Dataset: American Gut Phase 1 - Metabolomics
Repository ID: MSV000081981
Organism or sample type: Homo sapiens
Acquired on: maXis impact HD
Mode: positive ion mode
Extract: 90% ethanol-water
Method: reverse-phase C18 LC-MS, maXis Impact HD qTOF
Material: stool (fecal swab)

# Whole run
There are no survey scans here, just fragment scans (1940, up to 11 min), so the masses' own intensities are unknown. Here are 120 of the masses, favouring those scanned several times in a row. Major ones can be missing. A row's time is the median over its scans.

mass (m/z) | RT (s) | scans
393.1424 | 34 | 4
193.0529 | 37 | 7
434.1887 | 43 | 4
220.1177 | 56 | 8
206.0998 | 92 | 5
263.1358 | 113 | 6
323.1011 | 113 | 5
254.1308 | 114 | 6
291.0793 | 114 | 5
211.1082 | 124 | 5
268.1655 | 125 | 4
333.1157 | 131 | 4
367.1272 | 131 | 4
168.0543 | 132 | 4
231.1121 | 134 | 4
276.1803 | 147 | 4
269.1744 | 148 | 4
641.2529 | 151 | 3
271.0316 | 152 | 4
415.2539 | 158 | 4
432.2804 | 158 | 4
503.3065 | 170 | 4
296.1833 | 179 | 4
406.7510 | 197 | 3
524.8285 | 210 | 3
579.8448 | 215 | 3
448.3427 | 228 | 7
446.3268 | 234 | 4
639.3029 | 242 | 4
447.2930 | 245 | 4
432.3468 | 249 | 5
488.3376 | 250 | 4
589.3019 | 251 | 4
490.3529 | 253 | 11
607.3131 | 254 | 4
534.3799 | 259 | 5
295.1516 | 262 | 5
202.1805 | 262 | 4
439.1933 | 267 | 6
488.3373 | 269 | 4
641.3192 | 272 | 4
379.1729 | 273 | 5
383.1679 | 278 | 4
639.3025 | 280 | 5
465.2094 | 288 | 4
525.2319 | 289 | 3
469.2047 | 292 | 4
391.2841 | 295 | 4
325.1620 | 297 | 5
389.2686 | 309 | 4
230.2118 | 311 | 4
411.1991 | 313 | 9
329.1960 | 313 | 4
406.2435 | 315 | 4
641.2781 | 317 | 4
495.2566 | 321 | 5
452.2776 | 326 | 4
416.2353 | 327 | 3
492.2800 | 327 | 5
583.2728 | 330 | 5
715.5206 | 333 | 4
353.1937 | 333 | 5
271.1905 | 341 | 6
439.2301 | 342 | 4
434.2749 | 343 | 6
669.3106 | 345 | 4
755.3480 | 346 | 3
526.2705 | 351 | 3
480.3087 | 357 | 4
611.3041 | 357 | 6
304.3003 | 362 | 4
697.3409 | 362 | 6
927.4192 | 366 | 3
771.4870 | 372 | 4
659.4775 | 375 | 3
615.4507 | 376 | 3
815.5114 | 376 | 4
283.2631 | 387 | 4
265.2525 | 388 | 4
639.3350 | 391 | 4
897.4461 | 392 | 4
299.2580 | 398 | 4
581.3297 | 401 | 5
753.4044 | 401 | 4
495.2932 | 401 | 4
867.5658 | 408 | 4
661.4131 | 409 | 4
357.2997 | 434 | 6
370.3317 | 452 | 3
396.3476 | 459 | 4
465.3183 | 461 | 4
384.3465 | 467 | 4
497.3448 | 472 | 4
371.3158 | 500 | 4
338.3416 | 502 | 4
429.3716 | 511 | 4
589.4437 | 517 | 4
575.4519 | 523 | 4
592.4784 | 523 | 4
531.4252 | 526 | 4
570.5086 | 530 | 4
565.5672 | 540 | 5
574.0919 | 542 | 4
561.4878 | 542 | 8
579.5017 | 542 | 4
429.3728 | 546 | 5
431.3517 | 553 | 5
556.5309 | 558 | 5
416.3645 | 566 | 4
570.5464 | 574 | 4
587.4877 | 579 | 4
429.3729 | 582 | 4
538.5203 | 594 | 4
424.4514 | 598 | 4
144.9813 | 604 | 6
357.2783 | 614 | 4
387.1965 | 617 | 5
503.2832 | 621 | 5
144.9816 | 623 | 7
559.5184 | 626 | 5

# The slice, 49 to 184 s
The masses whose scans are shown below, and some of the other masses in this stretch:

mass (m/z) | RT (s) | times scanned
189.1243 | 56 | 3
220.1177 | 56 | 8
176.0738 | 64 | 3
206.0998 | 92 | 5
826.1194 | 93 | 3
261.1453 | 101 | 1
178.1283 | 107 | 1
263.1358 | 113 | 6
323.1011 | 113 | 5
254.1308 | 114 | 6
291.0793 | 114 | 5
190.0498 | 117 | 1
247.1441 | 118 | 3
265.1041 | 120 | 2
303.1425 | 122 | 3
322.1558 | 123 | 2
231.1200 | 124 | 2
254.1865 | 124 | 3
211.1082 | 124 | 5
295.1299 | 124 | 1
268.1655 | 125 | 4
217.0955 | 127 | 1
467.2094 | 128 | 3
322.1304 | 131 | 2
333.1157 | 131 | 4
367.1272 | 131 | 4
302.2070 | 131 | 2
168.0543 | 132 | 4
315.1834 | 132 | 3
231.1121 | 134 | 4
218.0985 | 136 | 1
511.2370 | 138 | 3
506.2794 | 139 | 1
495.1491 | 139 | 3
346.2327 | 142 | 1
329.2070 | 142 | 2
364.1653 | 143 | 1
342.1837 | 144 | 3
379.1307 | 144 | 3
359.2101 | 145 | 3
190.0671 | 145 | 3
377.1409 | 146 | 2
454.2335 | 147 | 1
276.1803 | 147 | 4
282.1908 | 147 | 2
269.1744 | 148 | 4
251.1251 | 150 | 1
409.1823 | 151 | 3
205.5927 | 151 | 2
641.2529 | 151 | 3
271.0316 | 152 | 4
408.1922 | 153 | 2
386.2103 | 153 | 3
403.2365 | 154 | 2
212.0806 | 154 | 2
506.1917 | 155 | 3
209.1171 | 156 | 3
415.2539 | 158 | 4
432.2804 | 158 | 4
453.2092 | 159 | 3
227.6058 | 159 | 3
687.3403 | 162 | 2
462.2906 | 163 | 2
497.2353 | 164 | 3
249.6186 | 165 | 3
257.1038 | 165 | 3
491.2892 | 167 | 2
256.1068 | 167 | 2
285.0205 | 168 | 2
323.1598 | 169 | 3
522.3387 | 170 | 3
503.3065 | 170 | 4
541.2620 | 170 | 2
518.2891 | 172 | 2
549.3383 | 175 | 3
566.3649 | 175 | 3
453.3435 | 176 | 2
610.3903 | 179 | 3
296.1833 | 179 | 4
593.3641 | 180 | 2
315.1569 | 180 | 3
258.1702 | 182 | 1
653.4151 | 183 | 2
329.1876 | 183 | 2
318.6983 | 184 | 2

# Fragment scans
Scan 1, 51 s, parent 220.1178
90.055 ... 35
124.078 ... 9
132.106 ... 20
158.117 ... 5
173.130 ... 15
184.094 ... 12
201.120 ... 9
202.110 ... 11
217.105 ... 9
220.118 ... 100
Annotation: [M+H]+ of C9H17NO5; best candidate, uncertain: pantothenic acid, CC(C)(CO)C(O)C(=O)NCCC(=O)O.

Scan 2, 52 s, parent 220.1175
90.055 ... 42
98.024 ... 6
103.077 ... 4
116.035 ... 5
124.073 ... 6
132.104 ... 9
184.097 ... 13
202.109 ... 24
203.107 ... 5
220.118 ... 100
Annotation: Neutral losses: 2 H2O to 184.097. Fragments: 184.097 C9H14NO3+, 116.035 C4H6NO3+, 98.024 C4H4NO2+, 90.055 C3H8NO2+. [M+H]+ of C9H17NO5; best candidate, uncertain: pantothenic acid, CC(C)(CO)C(O)C(=O)NCCC(=O)O.
Chance of each structure for C9H17NO5 [M+H]+:
  pantothenic acid, CC(C)(CO)C(O)C(=O)NCCC(=O)O: 58%
  none of these: 42%

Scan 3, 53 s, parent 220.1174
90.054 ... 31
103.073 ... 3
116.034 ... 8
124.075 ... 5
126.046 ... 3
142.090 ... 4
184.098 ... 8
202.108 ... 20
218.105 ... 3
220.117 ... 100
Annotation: [M+H]+ of C9H17NO5, probably pantothenic acid, CC(C)(CO)C(O)C(=O)NCCC(=O)O. Class: Organooxygen compounds.
Chance of each structure for C9H17NO5 [M+H]+:
  pantothenic acid, CC(C)(CO)C(O)C(=O)NCCC(=O)O: 87%
  none of these: 13%

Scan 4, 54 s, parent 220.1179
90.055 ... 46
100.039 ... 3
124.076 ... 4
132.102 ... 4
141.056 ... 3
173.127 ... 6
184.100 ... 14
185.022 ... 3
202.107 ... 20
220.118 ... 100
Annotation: Neutral losses: H2O to 202.107. [M+H]+ of C9H17NO5, probably pantothenic acid, CC(C)(CO)C(O)C(=O)NCCC(=O)O. A better scan would help confirm this.
Chance of each structure for C9H17NO5 [M+H]+:
  pantothenic acid, CC(C)(CO)C(O)C(=O)NCCC(=O)O: 86%
  none of these: 14%

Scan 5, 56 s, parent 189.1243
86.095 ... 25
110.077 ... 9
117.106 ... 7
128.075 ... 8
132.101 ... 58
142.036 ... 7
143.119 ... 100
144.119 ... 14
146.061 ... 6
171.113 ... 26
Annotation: Neutral losses: CH2O2 to 143.119. [M+H]+ of C8H16N2O3; a weak lead is Gly-Leu, CC(C)CC(NC(=O)CN)C(=O)O or something close to it. A better scan would help confirm this.

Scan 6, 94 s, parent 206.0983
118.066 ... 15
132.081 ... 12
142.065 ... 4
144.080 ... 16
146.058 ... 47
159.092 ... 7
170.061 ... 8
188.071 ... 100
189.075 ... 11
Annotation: Fragments with one fitting formula: 144.080 C10H10N+, 132.081 C9H10N+.

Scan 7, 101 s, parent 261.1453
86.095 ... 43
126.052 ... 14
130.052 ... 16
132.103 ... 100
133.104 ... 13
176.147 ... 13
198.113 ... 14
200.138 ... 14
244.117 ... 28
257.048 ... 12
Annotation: Neutral losses: C5H7NO3 to 132.103.

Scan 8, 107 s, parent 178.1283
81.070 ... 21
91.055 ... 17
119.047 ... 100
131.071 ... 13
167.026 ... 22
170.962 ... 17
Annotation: Unassigned.

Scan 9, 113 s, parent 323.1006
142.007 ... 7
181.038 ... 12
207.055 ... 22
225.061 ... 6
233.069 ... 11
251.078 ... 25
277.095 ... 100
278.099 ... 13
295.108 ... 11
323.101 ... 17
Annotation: Neutral losses: CH2O2 to 277.095. [M+H]+ of C11H19N2O7P; best candidate, uncertain: CC(C)(C)c1onc(OCP(=O)(O)O)c1CC(N)C(=O)O. A better scan would help confirm this.
Chance of each structure for C11H19N2O7P [M+H]+:
  CC(C)(C)c1onc(OCP(=O)(O)O)c1CC(N)C(=O)O: 61%
  none of these: 39%

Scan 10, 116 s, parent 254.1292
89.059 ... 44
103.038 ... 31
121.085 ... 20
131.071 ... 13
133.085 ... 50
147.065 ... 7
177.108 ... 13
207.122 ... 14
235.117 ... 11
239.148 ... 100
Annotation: Unassigned.

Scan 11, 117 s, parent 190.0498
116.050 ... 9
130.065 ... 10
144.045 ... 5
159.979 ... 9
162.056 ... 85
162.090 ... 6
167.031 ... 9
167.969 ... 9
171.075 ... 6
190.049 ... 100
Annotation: Neutral losses: CO to 162.056, C2H2O3 to 116.050. [M+H]+ of C10H7NO3; best candidate, uncertain: Kynurenic acid, O=C(O)c1cc(=O)c2ccccc2[nH]1.

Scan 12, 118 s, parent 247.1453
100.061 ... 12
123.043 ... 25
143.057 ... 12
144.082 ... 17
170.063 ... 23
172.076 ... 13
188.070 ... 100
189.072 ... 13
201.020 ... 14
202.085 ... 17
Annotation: Ion formula probably C14H19N2O2+. A better scan would help confirm this.

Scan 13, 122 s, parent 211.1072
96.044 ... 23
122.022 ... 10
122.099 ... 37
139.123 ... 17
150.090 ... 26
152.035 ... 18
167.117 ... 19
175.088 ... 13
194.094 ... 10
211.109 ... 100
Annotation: Neutral losses: CO2 to 167.117. Fragments with one fitting formula: 139.123 C8H15N2+.

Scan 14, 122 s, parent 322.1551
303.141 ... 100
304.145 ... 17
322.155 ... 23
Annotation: Ion formula probably C19H20N3O2+. A better scan would help confirm this.

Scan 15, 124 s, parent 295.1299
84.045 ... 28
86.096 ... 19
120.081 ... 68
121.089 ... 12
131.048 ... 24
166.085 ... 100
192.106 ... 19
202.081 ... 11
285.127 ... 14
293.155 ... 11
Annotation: Assigned ions: 120.081 C8H10N+, 84.045 C4H6NO+. Ion formula probably C14H19N2O5+.

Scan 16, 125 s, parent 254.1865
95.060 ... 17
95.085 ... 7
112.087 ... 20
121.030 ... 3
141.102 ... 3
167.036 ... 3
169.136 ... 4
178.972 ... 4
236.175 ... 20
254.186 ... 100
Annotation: Neutral losses: H2O to 236.175. Fragments: 236.175 C13H22N3O+, 112.087 C5H10N3+, 95.060 C5H7N2+. Ion C13H24N3O2+, likely [M+H]+ of C13H23N3O2; structure open.
Chance of each structure for C13H23N3O2 [M+H]+:
  CCCCC(O)CCC(=O)NCCc1cnc[nH]1 (in silico): 5%
  O=C(CCCCCCCO)NCCc1cnc[nH]1 (in silico): 4%
  CCCCCC(O)CC(=O)NCCc1cnc[nH]1 (in silico): 4%
  none of these: 87%

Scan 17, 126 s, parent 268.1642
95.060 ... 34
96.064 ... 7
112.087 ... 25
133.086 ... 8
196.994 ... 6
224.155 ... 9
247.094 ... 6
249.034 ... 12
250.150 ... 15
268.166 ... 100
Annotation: Ion formula probably C13H22N3O3+. A better scan would help confirm this.

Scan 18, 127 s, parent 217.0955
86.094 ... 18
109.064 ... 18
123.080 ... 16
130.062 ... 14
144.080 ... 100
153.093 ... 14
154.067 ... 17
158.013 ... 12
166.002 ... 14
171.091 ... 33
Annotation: Neutral losses: CH2O2 to 171.091. Ion formula probably C10H14N2NaO2+. A better scan would help confirm this.

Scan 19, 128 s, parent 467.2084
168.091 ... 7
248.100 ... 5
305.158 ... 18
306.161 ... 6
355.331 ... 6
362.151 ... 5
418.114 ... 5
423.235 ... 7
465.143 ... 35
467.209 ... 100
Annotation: Ion formula probably C18H36NaO12+. A better scan would help confirm this.

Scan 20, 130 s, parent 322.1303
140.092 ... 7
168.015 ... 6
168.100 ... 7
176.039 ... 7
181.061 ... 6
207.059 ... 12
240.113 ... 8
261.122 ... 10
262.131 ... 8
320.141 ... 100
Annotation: Ion formula probably C17H16N5O2+. A better scan would help confirm this.

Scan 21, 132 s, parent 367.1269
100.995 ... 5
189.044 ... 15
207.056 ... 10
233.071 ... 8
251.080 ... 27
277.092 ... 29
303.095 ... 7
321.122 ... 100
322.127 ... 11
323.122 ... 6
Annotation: Neutral losses: CH2O2 to 321.122. Ion formula probably C20H19N2O5+. A better scan would help confirm this.

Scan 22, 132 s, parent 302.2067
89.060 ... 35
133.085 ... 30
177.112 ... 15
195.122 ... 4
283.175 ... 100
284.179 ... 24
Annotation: Reads as magnesium adduct ion (MgC16H31O2Na+).

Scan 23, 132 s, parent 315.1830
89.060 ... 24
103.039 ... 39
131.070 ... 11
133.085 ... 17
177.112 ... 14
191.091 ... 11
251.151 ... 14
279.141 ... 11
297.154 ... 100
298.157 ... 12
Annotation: Reads as magnesium adduct ion (MgC15H31O3S+).

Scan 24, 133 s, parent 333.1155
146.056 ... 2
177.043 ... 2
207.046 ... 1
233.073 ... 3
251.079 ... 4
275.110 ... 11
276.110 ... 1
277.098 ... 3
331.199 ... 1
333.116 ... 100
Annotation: Ion formula probably C12H22NaO9+. A better scan would help confirm this.

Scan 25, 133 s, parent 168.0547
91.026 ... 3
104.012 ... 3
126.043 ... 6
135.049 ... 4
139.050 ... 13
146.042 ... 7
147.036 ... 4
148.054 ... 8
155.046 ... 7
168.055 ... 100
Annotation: Neutral losses: C2H2O to 126.043. Fragments with one fitting formula: 139.050 C6H7N2O2+.

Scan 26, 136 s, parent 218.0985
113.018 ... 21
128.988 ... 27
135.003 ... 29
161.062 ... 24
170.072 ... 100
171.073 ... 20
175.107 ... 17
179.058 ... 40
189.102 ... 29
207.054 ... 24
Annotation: Not annotated.

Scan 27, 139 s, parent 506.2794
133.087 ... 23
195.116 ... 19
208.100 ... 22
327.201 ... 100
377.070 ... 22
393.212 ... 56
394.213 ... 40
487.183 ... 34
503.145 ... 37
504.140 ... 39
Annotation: Ion formula probably C20H44NO13+. A better scan would help confirm this.

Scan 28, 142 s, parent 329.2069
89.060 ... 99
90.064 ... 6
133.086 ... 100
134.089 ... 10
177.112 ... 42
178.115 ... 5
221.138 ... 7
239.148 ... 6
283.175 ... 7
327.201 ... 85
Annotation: Fragments with one fitting formula: 133.086 C6H13O3+, 89.060 C4H9O2+.

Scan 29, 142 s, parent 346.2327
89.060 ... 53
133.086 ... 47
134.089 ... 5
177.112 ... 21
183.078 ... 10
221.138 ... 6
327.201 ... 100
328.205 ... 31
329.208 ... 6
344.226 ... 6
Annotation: Fragments with one fitting formula: 133.086 C6H13O3+, 89.060 C4H9O2+.

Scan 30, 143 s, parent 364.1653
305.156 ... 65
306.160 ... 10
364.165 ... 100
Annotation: Ion formula probably C21H22N3O3+. A better scan would help confirm this.

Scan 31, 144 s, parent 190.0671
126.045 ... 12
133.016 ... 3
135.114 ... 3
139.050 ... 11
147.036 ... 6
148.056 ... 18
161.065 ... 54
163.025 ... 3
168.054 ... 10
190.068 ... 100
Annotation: Neutral losses: C2H2O to 148.056.

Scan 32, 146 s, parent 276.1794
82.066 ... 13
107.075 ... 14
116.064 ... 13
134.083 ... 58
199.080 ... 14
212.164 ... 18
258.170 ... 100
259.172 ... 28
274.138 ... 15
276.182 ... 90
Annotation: Neutral losses: CH2O2 + H2O to 212.164. Ion formula probably C13H26NO5+. A better scan would help confirm this.

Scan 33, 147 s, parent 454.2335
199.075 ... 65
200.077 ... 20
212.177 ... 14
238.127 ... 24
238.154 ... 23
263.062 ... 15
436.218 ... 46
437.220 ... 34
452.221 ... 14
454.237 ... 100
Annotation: Unassigned.

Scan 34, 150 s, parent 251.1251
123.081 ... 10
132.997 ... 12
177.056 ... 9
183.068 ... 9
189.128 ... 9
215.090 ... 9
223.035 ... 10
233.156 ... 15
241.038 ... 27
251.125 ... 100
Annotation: Ion formula probably C12H20NaO4+. Another ion of the same compound would help confirm this.

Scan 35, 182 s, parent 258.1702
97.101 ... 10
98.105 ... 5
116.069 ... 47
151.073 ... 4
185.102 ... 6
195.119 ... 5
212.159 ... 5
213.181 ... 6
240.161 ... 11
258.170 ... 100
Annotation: Neutral losses: H2O to 240.161. Ion formula probably C13H24NO4+.

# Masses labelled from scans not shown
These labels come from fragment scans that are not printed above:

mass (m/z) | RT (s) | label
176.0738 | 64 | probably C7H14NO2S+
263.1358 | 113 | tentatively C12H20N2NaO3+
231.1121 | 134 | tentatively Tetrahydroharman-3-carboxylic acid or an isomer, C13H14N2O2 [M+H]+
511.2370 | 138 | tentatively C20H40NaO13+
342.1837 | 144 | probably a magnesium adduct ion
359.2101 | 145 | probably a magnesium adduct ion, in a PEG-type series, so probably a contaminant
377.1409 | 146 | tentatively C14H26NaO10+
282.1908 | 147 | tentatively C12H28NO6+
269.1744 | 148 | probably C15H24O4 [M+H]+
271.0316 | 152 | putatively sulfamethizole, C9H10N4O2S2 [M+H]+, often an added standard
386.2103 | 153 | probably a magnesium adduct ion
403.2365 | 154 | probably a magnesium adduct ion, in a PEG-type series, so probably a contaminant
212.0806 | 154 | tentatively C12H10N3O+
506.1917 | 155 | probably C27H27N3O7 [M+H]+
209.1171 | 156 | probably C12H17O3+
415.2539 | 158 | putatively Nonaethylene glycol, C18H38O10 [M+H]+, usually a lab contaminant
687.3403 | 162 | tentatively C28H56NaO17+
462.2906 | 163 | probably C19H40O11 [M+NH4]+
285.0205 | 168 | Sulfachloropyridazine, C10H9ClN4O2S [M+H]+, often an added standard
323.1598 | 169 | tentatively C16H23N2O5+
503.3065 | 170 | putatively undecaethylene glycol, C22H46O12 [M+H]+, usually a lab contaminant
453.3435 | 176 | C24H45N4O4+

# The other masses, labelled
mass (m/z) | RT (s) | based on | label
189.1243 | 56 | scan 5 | tentatively Gly-Leu or an isomer, C8H16N2O3 [M+H]+
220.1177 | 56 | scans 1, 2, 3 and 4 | likely pantothenic acid, C9H17NO5 [M+H]+
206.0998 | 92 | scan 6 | unassigned
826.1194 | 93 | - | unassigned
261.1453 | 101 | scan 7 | unassigned
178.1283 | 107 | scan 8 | unassigned
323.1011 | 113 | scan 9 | tentatively CC(C)(C)c1onc(OCP(=O)(O)O)c1CC(N)C(=O)O, C11H19N2O7P [M+H]+
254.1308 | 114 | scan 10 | unassigned
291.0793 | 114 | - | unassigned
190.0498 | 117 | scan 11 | tentatively Kynurenic acid, C10H7NO3 [M+H]+
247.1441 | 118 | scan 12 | tentatively C14H19N2O2+
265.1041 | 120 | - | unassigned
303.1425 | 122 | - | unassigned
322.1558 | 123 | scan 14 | tentatively C19H20N3O2+
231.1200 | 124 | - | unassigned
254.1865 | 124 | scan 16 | probably C13H23N3O2 [M+H]+
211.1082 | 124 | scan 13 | unassigned
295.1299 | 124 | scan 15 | tentatively C14H19N2O5+
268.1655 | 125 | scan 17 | tentatively C13H22N3O3+
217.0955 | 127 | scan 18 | tentatively C10H14N2NaO2+
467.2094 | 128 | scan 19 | tentatively C18H36NaO12+
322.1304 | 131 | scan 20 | tentatively C17H16N5O2+
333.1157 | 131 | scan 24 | tentatively C12H22NaO9+
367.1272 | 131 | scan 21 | tentatively C20H19N2O5+
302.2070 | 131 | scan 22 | probably a magnesium adduct ion
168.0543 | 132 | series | probably an ethoxylated polymer, one of a series 44.026 Da apart in neutral mass
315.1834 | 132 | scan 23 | probably a magnesium adduct ion, in a PEG-type series, so probably a contaminant
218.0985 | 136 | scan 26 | unassigned
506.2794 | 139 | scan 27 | tentatively C20H44NO13+
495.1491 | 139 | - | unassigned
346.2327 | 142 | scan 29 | unassigned
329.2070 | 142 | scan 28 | unassigned
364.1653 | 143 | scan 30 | tentatively C21H22N3O3+
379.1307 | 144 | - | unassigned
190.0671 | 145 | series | probably an ethoxylated polymer, one of a series 44.026 Da apart in neutral mass
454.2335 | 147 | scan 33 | unassigned
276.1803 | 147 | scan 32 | tentatively C13H26NO5+
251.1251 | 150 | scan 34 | tentatively C12H20NaO4+
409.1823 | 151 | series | probably an ethoxylated polymer, one of a series 44.026 Da apart in neutral mass
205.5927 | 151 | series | probably an ethoxylated polymer, one of a series 44.026 Da apart in neutral mass
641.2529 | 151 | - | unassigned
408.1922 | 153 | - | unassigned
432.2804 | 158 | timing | probably [M+NH4]+ of the molecule that gives 415.2539 (putatively Nonaethylene glycol), usually a lab contaminant
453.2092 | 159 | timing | probably [M+K]+ of the molecule that gives 415.2539 (putatively Nonaethylene glycol), usually a lab contaminant
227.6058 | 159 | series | probably an ethoxylated polymer, one of a series 44.026 Da apart in neutral mass
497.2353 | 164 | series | probably an ethoxylated polymer, one of a series 44.026 Da apart in neutral mass
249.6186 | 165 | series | probably an ethoxylated polymer, one of a series 44.026 Da apart in neutral mass
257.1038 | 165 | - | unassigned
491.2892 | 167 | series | probably an ethoxylated polymer, one of a series 44.026 Da apart in neutral mass
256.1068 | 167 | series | probably an ethoxylated polymer, one of a series 44.026 Da apart in neutral mass
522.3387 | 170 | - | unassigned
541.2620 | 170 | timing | probably [M+K]+ of the molecule that gives 503.3065 (putatively undecaethylene glycol), usually a lab contaminant
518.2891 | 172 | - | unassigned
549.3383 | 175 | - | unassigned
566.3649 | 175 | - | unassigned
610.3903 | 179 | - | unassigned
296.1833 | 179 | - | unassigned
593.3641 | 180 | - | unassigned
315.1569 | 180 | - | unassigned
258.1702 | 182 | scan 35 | tentatively C13H24NO4+
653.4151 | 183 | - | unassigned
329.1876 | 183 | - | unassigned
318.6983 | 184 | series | probably an ethoxylated polymer, one of a series 44.026 Da apart in neutral mass

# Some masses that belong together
- At 158 s, 3 masses probably come from one molecule, putatively Nonaethylene glycol (C18H38O10), usually a lab contaminant: 415.2539 [M+H]+, 432.2804 [M+NH4]+ and 453.2092 [M+K]+.
- At 170 s, 2 masses probably come from one molecule, putatively undecaethylene glycol (C22H46O12), usually a lab contaminant: 503.3065 [M+H]+ and 541.2620 [M+K]+.